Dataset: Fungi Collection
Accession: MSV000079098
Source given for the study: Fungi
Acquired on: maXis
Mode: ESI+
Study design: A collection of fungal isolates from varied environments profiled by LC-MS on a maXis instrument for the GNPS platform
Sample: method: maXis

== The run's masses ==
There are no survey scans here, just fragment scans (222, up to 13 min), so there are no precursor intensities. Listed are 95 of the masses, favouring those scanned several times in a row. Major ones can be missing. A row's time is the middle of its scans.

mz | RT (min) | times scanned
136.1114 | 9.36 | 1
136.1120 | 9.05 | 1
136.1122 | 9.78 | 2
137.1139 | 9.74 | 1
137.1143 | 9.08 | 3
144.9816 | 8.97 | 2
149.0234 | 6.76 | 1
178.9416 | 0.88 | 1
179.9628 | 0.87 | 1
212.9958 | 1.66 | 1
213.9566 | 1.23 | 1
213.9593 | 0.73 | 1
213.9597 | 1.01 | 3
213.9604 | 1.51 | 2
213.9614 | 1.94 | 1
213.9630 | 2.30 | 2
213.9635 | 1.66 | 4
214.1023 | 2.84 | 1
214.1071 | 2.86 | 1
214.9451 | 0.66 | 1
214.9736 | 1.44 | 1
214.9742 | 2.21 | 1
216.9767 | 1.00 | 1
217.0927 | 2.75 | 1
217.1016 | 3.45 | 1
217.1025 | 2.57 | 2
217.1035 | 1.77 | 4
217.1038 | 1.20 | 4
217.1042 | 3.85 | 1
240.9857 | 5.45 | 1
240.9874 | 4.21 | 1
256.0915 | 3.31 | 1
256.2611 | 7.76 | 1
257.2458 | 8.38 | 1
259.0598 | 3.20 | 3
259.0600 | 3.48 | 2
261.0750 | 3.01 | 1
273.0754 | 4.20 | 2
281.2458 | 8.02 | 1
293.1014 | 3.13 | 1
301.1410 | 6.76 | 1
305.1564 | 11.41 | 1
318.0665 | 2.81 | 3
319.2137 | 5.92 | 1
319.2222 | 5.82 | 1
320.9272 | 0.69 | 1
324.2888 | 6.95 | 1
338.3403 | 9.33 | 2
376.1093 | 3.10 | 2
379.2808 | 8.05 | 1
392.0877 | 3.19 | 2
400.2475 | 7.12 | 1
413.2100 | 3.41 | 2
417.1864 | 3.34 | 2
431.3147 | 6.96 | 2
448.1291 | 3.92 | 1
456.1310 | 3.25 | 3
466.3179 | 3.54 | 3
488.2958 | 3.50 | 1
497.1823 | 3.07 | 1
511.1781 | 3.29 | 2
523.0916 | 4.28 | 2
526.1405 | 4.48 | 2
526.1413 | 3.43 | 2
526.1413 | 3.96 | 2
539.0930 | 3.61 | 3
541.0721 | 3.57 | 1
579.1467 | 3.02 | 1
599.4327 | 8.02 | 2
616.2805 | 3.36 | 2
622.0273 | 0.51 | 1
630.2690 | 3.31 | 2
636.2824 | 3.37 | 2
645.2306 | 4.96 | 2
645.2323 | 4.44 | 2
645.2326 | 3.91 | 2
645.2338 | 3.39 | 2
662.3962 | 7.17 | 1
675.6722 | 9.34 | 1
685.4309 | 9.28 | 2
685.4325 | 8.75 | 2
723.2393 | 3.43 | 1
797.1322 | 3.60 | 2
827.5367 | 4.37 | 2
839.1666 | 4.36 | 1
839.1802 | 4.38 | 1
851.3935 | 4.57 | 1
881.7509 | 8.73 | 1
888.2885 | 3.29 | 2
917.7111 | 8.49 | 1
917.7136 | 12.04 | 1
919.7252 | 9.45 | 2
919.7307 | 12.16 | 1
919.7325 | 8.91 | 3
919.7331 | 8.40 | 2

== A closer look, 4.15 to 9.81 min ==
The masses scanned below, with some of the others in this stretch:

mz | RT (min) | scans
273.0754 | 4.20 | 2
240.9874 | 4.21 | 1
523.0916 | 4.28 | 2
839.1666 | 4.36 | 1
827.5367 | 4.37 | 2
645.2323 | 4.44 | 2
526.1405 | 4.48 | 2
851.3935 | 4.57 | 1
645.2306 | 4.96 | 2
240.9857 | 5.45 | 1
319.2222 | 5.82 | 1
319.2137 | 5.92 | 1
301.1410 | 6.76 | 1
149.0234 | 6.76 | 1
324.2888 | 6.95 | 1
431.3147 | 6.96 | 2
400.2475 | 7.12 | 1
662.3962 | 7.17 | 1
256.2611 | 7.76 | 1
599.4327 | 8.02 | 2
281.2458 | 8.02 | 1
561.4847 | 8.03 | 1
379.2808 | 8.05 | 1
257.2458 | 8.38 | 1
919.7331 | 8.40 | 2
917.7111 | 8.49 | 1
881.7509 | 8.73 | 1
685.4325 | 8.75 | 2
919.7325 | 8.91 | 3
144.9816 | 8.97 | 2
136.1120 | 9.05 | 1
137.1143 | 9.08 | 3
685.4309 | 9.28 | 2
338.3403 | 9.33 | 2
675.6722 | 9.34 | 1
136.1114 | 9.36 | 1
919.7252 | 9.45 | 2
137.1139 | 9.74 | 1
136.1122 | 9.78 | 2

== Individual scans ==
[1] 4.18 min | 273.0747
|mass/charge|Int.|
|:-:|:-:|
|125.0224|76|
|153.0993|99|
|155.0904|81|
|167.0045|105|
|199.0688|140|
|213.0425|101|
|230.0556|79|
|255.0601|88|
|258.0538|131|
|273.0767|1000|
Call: Ion formula probably C15H13O5+.

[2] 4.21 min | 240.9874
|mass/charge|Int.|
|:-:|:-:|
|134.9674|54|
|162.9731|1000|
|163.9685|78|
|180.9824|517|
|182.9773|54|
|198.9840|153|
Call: Likely inorganic or metal-containing ion.

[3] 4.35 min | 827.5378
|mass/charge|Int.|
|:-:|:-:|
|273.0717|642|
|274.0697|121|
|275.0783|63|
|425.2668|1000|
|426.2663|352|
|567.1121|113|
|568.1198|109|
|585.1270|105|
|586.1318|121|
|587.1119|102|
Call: Ion formula probably C50H76NaO8+.

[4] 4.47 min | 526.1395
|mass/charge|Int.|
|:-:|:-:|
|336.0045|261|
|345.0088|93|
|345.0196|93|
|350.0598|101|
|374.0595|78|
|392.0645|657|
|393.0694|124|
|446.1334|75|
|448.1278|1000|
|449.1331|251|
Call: Formula: undetermined. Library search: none.

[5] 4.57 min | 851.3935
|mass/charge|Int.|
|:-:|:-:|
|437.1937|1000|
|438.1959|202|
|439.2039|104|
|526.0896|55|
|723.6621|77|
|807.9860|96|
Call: Ion formula probably C48H60NaO12+.

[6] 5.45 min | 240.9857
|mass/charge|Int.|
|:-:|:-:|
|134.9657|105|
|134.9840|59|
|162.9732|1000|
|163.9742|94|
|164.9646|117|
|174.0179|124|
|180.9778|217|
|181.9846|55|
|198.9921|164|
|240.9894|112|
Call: Likely inorganic or metal-containing ion.

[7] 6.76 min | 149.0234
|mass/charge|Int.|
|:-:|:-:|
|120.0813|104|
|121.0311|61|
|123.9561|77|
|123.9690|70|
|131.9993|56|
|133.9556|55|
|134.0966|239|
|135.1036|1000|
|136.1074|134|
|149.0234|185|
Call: Formula: undetermined. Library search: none.

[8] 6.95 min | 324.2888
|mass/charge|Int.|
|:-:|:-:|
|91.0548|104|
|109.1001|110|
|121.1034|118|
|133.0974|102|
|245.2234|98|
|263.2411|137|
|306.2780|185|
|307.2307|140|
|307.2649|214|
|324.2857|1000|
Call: Ion formula C20H38NO2+; adduct and structure open. A better scan would help confirm this.

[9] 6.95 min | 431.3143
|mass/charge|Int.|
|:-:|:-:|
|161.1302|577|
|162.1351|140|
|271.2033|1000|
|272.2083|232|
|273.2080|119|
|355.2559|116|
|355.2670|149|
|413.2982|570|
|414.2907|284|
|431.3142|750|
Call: Ion formula probably C27H43O4+.

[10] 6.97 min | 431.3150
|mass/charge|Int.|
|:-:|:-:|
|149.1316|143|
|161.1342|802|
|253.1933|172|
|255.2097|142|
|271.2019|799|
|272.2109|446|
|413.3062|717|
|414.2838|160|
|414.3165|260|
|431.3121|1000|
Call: Likely formula C27H42O4 ([M+H]+, ion C27H43O4+). Likely class: Steroids and steroid derivatives.
Peaks:
- m/z 149.1316 C11H17+
- m/z 253.1933 C19H25+
- m/z 255.2097 C19H27+
- m/z 413.3062 C27H41O3+

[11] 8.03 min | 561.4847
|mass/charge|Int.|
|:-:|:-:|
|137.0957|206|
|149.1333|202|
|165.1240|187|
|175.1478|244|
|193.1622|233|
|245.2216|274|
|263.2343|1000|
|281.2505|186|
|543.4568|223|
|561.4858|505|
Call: Ion formula C36H65O4+; adduct and structure open.

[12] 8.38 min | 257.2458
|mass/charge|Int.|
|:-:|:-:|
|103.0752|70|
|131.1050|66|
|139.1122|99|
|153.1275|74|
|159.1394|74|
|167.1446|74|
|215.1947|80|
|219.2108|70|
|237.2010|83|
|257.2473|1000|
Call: Ion formula probably C16H33O2+.

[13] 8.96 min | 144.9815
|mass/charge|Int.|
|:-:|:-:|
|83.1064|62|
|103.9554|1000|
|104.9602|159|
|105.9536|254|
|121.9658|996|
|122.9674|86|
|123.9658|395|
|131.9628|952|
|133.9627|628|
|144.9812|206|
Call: Likely inorganic or metal-containing ion.

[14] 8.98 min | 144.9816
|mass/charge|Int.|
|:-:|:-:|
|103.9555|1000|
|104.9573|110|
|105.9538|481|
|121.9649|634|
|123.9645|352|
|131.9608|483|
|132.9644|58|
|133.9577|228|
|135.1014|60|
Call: Likely inorganic or metal-containing ion.

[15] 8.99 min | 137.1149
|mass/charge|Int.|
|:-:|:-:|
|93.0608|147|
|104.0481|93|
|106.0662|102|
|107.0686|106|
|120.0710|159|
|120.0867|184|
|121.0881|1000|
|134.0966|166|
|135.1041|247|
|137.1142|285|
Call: Ion formula C9H14N+; adduct and structure open. What was isolated is the M+1 isotope of that ion.

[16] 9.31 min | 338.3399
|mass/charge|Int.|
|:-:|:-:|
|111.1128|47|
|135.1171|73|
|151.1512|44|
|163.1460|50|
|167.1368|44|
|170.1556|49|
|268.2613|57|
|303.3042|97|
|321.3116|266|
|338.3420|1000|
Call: Tentatively the lipid FA 22:1 amide (C22H43NO, [M+H]+).
Peaks:
- m/z 135.1171 C10H15+
- m/z 170.1556 C10H20NO+
- m/z 268.2613 C17H34NO+
- m/z 303.3042 C22H39+
- m/z 321.3116 C22H41O+
- m/z 338.3420 C22H44NO+ (precursor)

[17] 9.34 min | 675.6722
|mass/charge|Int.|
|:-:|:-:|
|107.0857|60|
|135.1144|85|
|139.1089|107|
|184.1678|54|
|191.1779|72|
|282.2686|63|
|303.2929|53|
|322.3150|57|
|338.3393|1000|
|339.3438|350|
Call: Elutes with scan 16, and together they fit one molecule, C22H43NO, as [M+H]+ there and [2M+H]+ here. That would make the ion C44H87N2O2+.
Peaks:
- m/z 107.0857 C8H11+
- m/z 135.1144 C5H15N2O2+
- m/z 184.1678 C11H22NO+
- m/z 191.1779 C14H23+
- m/z 338.3393 C22H44NO+

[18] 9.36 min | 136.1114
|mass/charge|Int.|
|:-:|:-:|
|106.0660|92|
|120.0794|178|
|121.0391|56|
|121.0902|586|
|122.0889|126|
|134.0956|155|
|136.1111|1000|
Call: Ion formula probably C9H14N+. A better scan would help confirm this.

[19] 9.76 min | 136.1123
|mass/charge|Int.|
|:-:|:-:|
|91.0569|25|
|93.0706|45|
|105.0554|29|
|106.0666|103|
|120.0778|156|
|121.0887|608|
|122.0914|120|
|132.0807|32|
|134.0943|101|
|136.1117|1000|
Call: Ion formula C9H14N+; adduct and structure open. A better scan would help confirm this.
Peaks:
- m/z 93.0706 C7H9+
- m/z 106.0666 C7H8N+
- m/z 136.1117 C9H14N+ (precursor)

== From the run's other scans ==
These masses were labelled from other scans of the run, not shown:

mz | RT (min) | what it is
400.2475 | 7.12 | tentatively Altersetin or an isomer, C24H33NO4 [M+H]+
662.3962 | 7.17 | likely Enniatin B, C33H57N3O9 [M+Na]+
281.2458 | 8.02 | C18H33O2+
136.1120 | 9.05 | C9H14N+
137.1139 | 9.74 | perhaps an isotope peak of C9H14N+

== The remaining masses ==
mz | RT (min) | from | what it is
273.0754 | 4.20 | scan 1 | tentatively C15H13O5+
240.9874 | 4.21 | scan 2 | probably an inorganic or metal-containing ion
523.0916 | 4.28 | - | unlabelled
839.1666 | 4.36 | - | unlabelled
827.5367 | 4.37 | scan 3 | tentatively C50H76NaO8+
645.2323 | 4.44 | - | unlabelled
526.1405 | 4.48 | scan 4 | unlabelled
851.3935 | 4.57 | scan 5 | tentatively C48H60NaO12+
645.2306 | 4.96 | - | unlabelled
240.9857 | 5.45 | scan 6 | probably an inorganic or metal-containing ion
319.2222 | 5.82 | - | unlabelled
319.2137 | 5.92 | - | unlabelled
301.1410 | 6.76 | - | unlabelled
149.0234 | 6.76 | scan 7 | unlabelled
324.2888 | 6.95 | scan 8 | probably C20H38NO2+
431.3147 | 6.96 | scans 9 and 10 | probably C27H42O4 [M+H]+
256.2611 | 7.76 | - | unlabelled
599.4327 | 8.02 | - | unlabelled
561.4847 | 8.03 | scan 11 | probably C36H65O4+
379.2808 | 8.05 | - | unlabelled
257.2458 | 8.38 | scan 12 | tentatively C16H33O2+
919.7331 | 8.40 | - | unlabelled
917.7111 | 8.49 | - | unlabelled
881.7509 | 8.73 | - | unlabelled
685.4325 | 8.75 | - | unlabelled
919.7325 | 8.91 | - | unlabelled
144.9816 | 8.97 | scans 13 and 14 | probably an inorganic or metal-containing ion
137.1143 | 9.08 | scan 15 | perhaps an isotope peak of C9H14N+
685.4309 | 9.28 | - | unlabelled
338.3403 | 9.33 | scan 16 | tentatively FA 22:1 amide, C22H43NO [M+H]+, usually a lab contaminant
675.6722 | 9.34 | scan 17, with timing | probably [2M+H]+ of the molecule that gives 338.3403 (tentatively FA 22:1 amide), usually a lab contaminant
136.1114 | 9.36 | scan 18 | tentatively C9H14N+
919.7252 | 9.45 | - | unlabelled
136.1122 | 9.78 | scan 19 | probably C9H14N+

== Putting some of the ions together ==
- At 9.33 min, 2 masses probably come from one molecule, tentatively FA 22:1 amide (C22H43NO), usually a lab contaminant: 338.3403 [M+H]+ and 675.6722 [2M+H]+.